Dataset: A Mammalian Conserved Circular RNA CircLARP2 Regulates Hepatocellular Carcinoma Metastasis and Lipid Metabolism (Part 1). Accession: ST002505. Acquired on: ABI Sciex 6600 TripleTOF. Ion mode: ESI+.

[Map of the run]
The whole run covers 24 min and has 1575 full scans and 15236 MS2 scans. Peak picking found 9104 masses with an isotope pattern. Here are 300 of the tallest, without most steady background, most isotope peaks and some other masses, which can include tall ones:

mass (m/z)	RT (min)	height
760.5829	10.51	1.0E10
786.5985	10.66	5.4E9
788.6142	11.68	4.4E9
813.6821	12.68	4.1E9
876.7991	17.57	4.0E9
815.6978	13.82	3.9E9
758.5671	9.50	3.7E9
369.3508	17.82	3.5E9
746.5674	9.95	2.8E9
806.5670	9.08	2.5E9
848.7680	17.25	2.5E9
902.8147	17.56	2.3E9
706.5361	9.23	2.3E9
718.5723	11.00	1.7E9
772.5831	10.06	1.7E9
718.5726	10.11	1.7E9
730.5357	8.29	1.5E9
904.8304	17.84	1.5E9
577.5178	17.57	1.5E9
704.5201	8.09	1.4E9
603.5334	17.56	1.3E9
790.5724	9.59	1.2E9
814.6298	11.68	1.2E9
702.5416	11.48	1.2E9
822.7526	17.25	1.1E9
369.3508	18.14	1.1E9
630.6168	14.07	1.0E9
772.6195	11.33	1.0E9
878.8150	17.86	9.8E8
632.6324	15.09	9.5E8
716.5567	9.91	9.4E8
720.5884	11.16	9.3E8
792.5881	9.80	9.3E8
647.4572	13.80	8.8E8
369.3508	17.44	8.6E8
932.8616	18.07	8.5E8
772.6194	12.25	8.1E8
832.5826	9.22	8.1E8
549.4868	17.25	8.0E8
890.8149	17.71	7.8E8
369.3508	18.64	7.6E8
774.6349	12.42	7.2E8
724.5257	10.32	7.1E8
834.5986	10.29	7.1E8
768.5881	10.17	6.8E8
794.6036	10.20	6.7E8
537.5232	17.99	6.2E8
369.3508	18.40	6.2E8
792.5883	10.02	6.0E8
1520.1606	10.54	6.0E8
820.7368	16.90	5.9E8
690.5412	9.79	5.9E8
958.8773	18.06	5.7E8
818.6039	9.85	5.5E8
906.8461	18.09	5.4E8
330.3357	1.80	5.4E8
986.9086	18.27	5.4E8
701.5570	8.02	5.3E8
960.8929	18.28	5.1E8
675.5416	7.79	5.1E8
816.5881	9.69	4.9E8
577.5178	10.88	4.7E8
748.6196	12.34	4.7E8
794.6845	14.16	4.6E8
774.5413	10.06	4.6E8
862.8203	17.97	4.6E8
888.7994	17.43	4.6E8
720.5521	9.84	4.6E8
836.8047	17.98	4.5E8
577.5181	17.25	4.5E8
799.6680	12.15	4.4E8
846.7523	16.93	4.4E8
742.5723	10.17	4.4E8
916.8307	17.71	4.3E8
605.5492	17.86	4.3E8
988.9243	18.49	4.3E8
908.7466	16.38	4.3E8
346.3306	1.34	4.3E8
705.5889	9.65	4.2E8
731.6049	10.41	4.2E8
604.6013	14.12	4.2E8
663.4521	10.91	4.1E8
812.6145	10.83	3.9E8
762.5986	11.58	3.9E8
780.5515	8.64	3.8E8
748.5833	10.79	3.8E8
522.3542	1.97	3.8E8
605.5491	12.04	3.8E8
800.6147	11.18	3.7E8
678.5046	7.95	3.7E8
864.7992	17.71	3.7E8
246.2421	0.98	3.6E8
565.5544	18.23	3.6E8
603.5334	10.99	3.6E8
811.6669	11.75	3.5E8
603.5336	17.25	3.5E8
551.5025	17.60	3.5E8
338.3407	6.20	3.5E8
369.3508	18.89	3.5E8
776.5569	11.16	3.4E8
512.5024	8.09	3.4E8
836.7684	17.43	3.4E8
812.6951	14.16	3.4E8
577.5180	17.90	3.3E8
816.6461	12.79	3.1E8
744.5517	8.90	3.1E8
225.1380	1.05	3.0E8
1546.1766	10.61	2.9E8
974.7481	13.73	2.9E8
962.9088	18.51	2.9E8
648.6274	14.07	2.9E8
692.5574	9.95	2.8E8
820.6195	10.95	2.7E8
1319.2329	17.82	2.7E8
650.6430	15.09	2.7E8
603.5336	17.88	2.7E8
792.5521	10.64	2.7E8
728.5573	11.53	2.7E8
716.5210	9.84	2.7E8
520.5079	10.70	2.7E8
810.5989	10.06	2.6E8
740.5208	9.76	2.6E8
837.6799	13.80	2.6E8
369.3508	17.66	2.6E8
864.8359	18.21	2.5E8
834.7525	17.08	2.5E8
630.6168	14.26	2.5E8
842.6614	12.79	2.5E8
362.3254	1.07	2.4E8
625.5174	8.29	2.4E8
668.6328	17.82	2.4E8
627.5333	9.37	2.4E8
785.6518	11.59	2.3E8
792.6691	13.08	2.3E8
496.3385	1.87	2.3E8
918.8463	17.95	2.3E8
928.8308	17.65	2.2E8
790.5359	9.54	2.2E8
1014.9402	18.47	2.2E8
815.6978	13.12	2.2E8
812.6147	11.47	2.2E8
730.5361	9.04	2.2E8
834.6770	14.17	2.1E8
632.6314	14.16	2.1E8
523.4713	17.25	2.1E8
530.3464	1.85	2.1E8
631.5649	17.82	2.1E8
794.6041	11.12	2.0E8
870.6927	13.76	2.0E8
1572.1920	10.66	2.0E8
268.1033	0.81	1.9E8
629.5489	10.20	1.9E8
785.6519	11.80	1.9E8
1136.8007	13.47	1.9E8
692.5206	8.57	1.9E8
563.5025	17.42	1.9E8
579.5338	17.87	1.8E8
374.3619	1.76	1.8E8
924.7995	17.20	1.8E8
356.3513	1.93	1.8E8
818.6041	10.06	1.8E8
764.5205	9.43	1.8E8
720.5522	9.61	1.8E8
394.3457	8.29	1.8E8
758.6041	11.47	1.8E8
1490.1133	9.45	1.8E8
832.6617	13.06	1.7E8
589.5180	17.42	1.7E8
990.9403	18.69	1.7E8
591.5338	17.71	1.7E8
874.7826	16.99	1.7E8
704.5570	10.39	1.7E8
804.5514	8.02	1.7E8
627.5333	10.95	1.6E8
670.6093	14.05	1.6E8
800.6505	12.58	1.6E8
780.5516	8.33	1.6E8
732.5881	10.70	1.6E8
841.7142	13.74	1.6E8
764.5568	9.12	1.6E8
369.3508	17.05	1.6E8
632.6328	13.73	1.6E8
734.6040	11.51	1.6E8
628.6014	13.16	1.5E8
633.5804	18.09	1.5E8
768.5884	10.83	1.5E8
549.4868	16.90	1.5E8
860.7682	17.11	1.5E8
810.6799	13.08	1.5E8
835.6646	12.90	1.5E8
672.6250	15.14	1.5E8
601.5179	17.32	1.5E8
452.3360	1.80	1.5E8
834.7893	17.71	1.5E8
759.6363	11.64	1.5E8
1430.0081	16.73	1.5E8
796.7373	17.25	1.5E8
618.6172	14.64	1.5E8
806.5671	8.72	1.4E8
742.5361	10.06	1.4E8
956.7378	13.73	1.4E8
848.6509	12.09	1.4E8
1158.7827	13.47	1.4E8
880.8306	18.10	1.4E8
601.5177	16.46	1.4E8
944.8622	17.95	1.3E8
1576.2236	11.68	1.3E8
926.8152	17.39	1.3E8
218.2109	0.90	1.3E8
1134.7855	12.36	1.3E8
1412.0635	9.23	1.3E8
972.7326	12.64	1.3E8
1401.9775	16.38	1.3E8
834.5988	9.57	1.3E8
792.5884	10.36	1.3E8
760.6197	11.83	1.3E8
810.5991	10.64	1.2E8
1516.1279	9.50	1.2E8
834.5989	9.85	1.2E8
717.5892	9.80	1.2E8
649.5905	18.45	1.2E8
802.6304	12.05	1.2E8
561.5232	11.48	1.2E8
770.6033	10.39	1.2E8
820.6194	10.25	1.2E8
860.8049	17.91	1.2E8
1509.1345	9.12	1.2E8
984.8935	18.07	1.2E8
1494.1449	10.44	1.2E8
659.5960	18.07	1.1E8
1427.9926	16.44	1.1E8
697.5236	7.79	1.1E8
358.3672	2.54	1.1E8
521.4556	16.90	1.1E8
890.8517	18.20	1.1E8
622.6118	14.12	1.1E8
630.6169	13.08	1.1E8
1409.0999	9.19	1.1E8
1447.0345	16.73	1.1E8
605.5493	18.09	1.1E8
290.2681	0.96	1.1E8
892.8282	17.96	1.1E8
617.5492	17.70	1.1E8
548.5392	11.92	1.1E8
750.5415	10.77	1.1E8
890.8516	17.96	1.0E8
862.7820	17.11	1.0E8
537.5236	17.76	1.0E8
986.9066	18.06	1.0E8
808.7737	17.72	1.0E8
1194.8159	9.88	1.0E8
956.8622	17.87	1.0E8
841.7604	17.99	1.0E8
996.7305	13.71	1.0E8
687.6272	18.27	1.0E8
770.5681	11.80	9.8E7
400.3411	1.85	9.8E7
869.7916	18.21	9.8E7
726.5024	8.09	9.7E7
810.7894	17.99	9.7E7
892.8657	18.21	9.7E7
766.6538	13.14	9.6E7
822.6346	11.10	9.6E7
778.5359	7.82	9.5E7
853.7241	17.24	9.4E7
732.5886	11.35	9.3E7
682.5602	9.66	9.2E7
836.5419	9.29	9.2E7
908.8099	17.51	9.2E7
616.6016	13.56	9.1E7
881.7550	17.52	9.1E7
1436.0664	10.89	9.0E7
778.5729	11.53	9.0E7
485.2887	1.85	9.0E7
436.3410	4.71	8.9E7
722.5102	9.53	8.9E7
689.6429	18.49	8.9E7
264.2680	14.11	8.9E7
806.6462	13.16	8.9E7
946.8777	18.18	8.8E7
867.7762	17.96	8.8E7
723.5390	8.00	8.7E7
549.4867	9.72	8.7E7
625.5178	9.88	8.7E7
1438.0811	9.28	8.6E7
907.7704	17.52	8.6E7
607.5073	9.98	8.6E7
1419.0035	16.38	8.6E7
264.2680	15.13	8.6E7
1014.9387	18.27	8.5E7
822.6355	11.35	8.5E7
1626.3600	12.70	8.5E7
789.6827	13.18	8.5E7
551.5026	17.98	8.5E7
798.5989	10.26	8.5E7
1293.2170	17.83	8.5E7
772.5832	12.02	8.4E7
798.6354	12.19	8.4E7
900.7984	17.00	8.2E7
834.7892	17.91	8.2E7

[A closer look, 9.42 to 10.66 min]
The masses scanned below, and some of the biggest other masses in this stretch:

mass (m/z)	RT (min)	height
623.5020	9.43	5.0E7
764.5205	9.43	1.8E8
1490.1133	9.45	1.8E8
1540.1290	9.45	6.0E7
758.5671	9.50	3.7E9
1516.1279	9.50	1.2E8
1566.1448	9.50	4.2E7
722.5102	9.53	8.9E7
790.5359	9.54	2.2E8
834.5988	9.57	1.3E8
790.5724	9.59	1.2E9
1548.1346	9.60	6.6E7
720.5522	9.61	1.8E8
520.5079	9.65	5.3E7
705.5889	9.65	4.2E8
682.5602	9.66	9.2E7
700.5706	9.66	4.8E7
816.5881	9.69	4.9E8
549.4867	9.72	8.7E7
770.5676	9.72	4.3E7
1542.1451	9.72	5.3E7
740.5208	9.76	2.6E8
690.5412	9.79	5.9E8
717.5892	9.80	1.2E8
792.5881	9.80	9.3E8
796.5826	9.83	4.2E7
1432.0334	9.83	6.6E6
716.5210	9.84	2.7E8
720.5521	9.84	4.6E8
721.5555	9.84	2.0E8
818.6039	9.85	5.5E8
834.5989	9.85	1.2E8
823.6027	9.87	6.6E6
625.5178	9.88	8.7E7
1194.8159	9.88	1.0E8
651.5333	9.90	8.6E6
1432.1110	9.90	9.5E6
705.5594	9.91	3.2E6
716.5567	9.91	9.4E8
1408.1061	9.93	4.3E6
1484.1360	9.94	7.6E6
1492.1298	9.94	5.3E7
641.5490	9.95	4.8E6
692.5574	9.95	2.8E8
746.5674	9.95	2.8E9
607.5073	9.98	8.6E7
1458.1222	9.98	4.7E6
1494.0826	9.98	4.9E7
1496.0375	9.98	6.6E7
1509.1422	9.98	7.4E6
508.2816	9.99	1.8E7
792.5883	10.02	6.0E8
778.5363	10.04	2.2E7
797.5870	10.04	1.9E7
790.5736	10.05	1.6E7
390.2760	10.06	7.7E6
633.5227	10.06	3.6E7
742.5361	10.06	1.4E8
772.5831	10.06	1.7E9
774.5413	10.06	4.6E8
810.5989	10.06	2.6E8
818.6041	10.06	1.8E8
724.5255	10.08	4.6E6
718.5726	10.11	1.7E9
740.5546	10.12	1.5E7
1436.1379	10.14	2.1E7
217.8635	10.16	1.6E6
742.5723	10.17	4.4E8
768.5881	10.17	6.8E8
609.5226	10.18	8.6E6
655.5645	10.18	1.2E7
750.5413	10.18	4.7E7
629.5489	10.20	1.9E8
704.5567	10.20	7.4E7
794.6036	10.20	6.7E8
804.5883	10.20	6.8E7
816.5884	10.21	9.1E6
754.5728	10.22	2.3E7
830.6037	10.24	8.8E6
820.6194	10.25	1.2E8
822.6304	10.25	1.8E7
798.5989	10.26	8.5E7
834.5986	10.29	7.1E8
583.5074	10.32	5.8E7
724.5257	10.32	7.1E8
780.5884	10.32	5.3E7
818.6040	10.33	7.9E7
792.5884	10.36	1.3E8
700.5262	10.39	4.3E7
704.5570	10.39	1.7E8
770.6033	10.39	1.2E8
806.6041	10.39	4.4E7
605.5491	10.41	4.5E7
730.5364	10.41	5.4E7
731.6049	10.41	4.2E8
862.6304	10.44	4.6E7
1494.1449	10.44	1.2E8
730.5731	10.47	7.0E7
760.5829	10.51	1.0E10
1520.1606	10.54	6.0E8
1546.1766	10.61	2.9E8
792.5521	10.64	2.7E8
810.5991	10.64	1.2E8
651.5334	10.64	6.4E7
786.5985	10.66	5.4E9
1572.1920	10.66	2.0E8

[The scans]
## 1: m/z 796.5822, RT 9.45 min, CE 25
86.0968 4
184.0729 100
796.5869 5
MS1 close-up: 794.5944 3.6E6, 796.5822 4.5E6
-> Ion formula probably C45H83NO8P+. Estimated probability 0.88.

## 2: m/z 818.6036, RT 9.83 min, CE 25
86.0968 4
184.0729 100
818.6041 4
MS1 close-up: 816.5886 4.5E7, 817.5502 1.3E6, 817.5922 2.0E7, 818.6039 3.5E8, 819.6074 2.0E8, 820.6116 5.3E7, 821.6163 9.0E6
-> Likely formula C48H84NO7P ([M+H]+, ion C48H85NO7P+). Estimated probability 0.89.

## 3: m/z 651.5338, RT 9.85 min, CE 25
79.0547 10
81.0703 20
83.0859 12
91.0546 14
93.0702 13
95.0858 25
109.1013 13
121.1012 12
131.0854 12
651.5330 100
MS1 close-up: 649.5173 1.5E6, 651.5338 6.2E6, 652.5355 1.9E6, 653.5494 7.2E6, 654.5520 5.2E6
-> Ion formula probably C43H71O4+.

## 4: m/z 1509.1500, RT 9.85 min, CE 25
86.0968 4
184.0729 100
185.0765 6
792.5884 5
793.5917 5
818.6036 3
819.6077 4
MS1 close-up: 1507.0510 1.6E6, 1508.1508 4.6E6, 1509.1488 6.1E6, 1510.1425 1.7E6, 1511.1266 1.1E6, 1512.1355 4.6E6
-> Probably PC 33:1, C41H80NO8P, as [2M+NH4]+. This ion alone may not settle the call. Estimated probability 0.86.

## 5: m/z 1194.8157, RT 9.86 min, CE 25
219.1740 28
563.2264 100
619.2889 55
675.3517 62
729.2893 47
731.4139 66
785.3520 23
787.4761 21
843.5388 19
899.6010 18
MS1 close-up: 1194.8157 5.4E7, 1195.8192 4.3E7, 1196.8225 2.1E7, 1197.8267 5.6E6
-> Ion formula probably C73H112NO12+. Estimated probability 0.35.

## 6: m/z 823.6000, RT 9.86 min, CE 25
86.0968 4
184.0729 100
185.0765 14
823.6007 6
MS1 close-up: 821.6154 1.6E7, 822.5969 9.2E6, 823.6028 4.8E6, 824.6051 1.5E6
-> Ion formula probably C47H85NO8P+.

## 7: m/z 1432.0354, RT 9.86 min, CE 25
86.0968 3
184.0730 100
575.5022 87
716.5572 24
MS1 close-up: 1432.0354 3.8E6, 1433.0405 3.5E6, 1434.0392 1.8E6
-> Composition C78H149N2O16P2+; not identified further. This ion alone may not settle the call. Much of the strong signal is not assigned to this ion.

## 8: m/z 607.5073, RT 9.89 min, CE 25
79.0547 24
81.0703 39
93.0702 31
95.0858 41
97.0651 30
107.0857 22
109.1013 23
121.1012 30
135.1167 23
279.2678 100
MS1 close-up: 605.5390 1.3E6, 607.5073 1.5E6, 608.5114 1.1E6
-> Ion formula probably C41H67O3+.

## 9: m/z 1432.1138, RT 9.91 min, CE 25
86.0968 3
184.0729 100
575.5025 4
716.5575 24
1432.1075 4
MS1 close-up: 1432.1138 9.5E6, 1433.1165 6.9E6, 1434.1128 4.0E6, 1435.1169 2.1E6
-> Tentatively the lipid PC O-32:2 (C40H78NO7P, [2M+H]+). This ion alone may not settle the call. Estimated probability 0.58.

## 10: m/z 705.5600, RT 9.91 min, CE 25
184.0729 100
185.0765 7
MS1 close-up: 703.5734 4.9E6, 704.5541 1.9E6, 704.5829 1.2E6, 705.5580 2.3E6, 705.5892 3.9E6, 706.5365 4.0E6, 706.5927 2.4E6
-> Lipid PC O-31:1 (C39H78NO7P, [M+H]+); chains and positions are not fixed. What was isolated is the M+1 isotope of that ion. Estimated probability 0.90. The spectrum may be mixed.

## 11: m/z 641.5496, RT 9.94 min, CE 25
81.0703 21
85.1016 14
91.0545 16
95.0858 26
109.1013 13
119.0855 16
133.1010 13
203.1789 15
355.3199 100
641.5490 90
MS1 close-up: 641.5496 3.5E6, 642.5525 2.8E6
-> Ion formula probably C42H73O4+.

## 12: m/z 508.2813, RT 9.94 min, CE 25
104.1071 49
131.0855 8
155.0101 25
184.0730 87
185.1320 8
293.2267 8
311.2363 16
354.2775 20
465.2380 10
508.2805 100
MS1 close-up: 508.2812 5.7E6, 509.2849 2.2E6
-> Probably LPE 22:6, C27H44NO7P, as [M+H-H2O]+. Estimated probability 0.81.

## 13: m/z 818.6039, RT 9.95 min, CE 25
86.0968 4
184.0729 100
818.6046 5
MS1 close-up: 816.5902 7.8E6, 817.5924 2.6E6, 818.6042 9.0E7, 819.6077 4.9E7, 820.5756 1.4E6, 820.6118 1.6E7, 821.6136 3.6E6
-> Likely formula C48H84NO7P ([M+H]+, ion C48H85NO7P+). Estimated probability 0.89. Likely class: Glycerophospholipids.

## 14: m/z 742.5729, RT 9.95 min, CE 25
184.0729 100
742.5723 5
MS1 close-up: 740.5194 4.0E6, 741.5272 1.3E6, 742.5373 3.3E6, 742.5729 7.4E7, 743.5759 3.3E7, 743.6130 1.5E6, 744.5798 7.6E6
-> Ion formula probably C40H82NNaO7P+. This ion alone may not settle the call. Estimated probability 0.76.

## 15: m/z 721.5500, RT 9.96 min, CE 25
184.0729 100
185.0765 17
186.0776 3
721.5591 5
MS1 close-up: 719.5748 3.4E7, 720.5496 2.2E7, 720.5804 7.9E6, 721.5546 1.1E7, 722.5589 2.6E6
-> Ion formula probably C38H78N2O8P+. This ion alone may not settle the call. Estimated probability 0.58.

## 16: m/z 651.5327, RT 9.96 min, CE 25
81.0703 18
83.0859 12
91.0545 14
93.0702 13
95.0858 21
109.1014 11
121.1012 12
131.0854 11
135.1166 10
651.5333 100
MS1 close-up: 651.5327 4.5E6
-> Ion formula probably C43H71O4+.

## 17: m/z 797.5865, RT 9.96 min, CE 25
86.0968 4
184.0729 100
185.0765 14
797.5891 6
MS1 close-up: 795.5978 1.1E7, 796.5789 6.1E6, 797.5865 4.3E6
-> Ion formula probably C45H83NO8P+.

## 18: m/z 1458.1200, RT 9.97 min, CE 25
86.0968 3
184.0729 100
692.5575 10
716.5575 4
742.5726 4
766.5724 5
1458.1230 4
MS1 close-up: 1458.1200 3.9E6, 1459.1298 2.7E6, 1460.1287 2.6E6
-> Probably PC O-32:1, C40H80NO7P, as [2M+Na]+. This ion alone may not settle the call. Estimated probability 0.85.

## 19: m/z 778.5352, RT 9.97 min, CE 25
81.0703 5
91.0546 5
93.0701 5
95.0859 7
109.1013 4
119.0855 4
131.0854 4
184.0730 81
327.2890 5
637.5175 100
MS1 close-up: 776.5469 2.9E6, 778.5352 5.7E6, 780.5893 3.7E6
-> Mass differences fit C2H8NO4P to 637.5175. Composition C44H77NO8P+; not identified further.

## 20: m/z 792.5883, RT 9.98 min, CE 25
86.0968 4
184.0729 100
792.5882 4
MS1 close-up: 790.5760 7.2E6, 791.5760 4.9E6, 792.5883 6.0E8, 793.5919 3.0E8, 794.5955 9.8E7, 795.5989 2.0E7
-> Probably PC O-38:6, C46H82NO7P, as [M+H]+. Estimated probability 0.87.

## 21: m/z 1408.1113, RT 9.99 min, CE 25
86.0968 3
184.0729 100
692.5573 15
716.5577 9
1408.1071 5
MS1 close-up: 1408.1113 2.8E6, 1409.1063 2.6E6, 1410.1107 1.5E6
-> Probably PC O-31:1, C39H78NO7P, as [2M+H]+. This ion alone may not settle the call. Estimated probability 0.78.

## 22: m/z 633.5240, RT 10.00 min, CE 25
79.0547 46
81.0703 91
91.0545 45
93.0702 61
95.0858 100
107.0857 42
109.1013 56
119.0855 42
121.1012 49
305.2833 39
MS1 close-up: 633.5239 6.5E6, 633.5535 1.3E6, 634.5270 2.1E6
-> Ion formula probably C43H69O3+.

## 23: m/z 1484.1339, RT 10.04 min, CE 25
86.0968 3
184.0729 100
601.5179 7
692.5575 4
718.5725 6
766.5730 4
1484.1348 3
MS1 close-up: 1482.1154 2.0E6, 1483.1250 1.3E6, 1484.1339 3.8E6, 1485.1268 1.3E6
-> Probably PC O-34:3, C42H80NO7P, as [2M+H]+. This ion alone may not settle the call. Estimated probability 0.76.

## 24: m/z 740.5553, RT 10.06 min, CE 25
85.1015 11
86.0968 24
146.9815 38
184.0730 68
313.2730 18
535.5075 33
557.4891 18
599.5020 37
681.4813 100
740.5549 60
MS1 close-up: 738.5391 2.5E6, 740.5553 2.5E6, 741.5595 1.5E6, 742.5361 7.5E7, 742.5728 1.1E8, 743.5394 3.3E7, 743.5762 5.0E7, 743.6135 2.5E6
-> Ion formula probably C40H80NNaO7P+. A better scan would help confirm this. Estimated probability 0.83.

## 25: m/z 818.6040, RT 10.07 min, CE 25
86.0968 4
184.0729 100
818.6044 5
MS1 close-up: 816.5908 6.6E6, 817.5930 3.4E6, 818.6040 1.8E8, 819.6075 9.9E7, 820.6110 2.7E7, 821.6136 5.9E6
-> Likely formula C48H84NO7P ([M+H]+, ion C48H85NO7P+). Estimated probability 0.89.

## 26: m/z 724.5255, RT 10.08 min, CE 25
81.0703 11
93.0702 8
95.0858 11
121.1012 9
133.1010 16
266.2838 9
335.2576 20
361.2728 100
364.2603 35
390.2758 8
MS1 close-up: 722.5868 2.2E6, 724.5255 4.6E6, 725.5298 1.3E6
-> Assigned product ions: 364.2603 C18H39NO4P+, 335.2576 C21H35O3+, 133.1010 C10H13+. Composition C41H75NO7P+; not identified further.

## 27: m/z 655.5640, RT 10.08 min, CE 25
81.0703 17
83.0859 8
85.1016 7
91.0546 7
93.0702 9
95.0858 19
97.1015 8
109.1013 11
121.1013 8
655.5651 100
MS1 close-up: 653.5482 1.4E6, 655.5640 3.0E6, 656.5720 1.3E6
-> Fragment formulas: 121.1013 C9H13+, 109.1013 C8H13+, 95.0858 C7H11+, 93.0702 C7H9+, 83.0859 C6H11+, 81.0703 C6H9+. Likely formula C43H76O5 ([M+H-H2O]+, ion C43H75O4+). Estimated probability 0.87.

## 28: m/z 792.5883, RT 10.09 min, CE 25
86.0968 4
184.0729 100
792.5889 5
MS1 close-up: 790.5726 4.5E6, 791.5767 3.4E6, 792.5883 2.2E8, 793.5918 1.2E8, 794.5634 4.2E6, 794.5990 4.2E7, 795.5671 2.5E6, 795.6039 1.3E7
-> Probably PC O-38:6, C46H82NO7P, as [M+H]+. Estimated probability 0.87.

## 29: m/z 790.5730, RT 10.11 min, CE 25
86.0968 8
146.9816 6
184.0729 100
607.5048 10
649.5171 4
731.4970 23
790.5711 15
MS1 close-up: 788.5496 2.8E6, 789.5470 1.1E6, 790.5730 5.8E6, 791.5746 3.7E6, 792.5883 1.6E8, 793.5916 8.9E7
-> Ion formula probably C44H82NNaO7P+. Estimated probability 0.74. Likely class: Glycerophospholipids.

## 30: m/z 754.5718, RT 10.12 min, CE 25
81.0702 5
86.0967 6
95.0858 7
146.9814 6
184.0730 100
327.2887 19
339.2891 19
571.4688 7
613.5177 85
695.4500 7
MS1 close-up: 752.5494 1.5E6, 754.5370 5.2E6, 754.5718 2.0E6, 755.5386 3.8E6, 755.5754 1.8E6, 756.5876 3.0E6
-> Ion formula probably C43H81NO7P+. The spectrum may be mixed.

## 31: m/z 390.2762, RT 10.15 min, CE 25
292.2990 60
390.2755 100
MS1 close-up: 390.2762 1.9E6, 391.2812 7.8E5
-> Composition C20H41NO4P+; not identified further.

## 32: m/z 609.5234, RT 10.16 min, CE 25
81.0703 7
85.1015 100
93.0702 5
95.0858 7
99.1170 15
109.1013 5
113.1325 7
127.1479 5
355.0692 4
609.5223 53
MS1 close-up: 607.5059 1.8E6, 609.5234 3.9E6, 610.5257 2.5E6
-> Ion formula probably C41H69O3+. This ion alone may not settle the call. Estimated probability 0.71.

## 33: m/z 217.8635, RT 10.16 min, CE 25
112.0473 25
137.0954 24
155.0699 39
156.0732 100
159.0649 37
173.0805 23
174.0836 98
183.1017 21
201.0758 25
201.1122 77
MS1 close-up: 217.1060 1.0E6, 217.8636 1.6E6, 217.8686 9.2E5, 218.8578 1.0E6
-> No formula scored well. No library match.

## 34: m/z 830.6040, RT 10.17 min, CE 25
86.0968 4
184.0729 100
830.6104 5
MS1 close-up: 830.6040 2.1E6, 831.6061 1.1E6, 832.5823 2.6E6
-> Ion formula probably C49H85NO7P+.

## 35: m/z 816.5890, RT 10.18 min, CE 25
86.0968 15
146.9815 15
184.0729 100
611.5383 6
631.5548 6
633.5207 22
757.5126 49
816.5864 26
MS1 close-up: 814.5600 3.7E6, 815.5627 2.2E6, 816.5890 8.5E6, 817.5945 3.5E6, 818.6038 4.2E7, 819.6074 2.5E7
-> Assigned ions: 757.5126 C43H75NaO7P+, 146.9815 C2H5NaO4P+, 86.0968 C5H12N+. Ion formula probably C46H84NNaO7P+. Estimated probability 0.73.

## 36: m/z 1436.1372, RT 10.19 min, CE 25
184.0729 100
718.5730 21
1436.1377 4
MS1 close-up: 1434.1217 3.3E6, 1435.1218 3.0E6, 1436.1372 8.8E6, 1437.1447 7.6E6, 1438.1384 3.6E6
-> Comes out with scan 24, and the two masses fit one molecule, C40H80NO7P, as [M+Na]+ there and [2M+H]+ here. Probably PC O-32:1, C40H80NO7P, as [2M+H]+. This ion alone may not settle the call. Estimated probability 0.89.

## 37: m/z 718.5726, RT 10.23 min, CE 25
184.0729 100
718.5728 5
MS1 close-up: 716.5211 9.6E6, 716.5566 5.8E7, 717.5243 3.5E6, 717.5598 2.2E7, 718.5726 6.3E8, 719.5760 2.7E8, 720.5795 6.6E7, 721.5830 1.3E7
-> Appears at about the same time as scan 36, and together they fit one molecule, C40H80NO7P, as [2M+H]+ there and [M+H]+ here. Lipid PC O-32:1 (C40H80NO7P, [M+H]+); chains and positions are not fixed. Estimated probability 0.97.

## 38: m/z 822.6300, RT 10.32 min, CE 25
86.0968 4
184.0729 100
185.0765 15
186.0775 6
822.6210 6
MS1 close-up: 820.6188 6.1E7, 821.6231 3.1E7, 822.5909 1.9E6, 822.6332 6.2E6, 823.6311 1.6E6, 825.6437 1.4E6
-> Probably PC O-40:6, C48H86NO7P, as [M+H]+. What was isolated is the M+2 isotope of that ion. Estimated probability 0.78.

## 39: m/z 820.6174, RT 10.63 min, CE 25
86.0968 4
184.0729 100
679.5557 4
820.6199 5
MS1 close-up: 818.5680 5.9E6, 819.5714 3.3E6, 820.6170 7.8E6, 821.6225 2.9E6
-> [M+H]+ of PC O-40:6, C48H86NO7P (rule-based lipid annotation).

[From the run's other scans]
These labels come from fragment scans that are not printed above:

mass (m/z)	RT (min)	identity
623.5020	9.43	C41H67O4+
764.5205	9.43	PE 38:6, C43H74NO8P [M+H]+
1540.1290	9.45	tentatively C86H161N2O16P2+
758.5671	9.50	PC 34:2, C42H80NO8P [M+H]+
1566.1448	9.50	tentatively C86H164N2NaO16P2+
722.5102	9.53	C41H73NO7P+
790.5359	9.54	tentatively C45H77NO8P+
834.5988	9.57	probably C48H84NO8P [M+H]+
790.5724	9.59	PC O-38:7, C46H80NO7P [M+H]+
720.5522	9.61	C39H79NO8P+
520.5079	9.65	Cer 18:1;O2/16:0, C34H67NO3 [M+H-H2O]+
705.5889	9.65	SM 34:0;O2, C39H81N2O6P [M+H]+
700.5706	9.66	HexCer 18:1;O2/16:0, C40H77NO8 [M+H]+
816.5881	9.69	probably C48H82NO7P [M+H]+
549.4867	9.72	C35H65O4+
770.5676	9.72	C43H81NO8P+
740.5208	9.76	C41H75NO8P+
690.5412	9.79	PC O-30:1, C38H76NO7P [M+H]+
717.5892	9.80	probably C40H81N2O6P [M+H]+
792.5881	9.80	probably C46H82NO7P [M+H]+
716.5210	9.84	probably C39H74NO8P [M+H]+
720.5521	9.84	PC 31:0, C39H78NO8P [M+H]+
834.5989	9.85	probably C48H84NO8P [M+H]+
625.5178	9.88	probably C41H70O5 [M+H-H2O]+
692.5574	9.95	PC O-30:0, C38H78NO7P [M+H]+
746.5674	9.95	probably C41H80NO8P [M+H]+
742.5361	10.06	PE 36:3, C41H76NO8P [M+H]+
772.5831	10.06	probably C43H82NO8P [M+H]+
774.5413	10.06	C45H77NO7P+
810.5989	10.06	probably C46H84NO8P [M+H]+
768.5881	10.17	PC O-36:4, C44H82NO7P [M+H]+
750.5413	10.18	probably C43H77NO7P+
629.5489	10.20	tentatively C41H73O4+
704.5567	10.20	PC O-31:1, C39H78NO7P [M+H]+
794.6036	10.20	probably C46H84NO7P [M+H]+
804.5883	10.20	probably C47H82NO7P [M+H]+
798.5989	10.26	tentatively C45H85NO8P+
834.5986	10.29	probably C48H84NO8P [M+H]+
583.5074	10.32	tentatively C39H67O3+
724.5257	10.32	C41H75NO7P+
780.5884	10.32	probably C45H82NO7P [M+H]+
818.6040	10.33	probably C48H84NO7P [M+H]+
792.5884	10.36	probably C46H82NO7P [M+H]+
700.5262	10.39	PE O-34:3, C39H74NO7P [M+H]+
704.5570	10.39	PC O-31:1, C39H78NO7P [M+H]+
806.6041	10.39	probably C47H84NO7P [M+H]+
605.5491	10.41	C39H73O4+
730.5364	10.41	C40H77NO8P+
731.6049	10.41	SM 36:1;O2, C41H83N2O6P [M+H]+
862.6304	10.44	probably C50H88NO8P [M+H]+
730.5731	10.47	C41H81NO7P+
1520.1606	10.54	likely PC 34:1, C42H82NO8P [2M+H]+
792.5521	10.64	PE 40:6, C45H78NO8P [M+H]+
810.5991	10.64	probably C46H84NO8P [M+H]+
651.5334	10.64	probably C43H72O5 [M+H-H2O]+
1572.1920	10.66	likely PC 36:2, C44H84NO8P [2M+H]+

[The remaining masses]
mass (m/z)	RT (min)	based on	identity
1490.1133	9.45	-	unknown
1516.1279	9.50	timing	probably [2M+H]+ of the molecule that gives 758.5671 (PC 34:2)
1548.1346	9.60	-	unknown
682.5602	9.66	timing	probably [M+H-H2O]+ of the molecule that gives 700.5706 (HexCer 18:1;O2/16:0)
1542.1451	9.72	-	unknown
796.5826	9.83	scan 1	tentatively C45H83NO8P+
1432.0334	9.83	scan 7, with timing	probably [2M+H]+ of the molecule that gives 716.5210 (C39H74NO8P)
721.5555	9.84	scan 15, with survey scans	probably an isotope peak of 720.5521, and not the ion that its scan alone suggests
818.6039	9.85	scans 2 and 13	probably C48H84NO7P [M+H]+
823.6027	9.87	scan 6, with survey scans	probably an isotope peak of 822.5956
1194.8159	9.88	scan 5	tentatively C73H112NO12+
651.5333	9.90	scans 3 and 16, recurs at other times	tentatively C43H71O4+ (perhaps background, or a peak's tail)
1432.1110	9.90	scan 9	tentatively PC O-32:2, C40H78NO7P [2M+H]+
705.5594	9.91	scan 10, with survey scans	probably an isotope peak of 704.5566
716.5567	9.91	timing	probably [M+H]+ of the molecule that gives 1432.1110 (tentatively PC O-32:2)
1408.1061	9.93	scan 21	likely PC O-31:1, C39H78NO7P [2M+H]+
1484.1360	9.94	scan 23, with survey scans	probably an isotope peak of 1482.1282, and not the ion that its scan alone suggests
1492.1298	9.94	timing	probably [2M+H]+ of the molecule that gives 746.5674 (C41H80NO8P)
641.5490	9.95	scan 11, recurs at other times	tentatively C42H73O4+ (perhaps background, or a peak's tail)
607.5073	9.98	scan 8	tentatively C41H67O3+
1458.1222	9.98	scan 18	likely PC O-32:1, C40H80NO7P [2M+Na]+
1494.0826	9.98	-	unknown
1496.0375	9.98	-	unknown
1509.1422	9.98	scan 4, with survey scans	probably an isotope peak of 1508.1383, and not the ion that its scan alone suggests
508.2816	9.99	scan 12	likely LPE 22:6, C27H44NO7P [M+H-H2O]+
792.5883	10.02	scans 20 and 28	likely PC O-38:6, C46H82NO7P [M+H]+
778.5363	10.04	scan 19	probably C44H77NO8P+
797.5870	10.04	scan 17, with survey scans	probably an isotope peak of 796.5820
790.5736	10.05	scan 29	tentatively C44H82NNaO7P+
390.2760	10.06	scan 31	probably C20H41NO4P+
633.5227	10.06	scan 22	tentatively C43H69O3+
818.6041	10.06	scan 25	probably C48H84NO7P [M+H]+
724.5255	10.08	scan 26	probably C41H75NO7P+
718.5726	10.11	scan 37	PC O-32:1, C40H80NO7P [M+H]+
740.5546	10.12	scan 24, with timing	probably [M+Na]+ of the molecule that gives 718.5726 (PC O-32:1)
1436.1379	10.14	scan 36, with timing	probably [2M+H]+ of the molecule that gives 718.5726 (PC O-32:1)
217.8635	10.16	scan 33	unknown
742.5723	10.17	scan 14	tentatively C40H82NNaO7P+
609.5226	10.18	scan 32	tentatively C41H69O3+
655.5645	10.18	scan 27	probably C43H76O5 [M+H-H2O]+
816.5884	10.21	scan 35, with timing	probably [M+Na]+ of the molecule that gives 794.6036 (C46H84NO7P)
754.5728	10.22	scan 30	tentatively C43H81NO7P+ (the spectrum may be mixed)
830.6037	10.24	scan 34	tentatively C49H85NO7P+
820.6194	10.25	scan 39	PC O-40:6, C48H86NO7P [M+H]+
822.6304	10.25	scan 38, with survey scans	probably an isotope peak of 820.6194
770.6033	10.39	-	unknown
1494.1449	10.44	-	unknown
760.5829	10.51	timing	probably [M+H]+ of the molecule that gives 1520.1606 (likely PC 34:1)
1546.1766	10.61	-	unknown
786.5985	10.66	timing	probably [M+H]+ of the molecule that gives 1572.1920 (likely PC 36:2)

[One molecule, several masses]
- At 9.50 min, 2 masses probably come from one molecule, PC 34:2 (C42H80NO8P): 758.5671 [M+H]+ and 1516.1279 [2M+H]+.
- At 9.66 min, 2 masses probably come from one molecule, HexCer 18:1;O2/16:0 (C40H77NO8): 700.5706 [M+H]+ and 682.5602 [M+H-H2O]+.
- At 9.84 min, 2 masses probably come from one molecule, C39H74NO8P: 716.5210 [M+H]+ and 1432.0334 [2M+H]+.
- At 9.90 min, 2 masses probably come from one molecule, tentatively PC O-32:2 (C40H78NO7P): 1432.1110 [2M+H]+ and 716.5567 [M+H]+.
- At 9.95 min, 2 masses probably come from one molecule, C41H80NO8P: 746.5674 [M+H]+ and 1492.1298 [2M+H]+.
- At 10.11 min, 3 masses probably come from one molecule, PC O-32:1 (C40H80NO7P): 718.5726 [M+H]+, 740.5546 [M+Na]+ and 1436.1379 [2M+H]+.
- At 10.20 min, 2 masses probably come from one molecule, C46H84NO7P: 794.6036 [M+H]+ and 816.5884 [M+Na]+.
- At 10.54 min, 2 masses probably come from one molecule, likely PC 34:1 (C42H82NO8P): 1520.1606 [2M+H]+ and 760.5829 [M+H]+.
- At 10.66 min, 2 masses probably come from one molecule, likely PC 36:2 (C44H84NO8P): 1572.1920 [2M+H]+ and 786.5985 [M+H]+.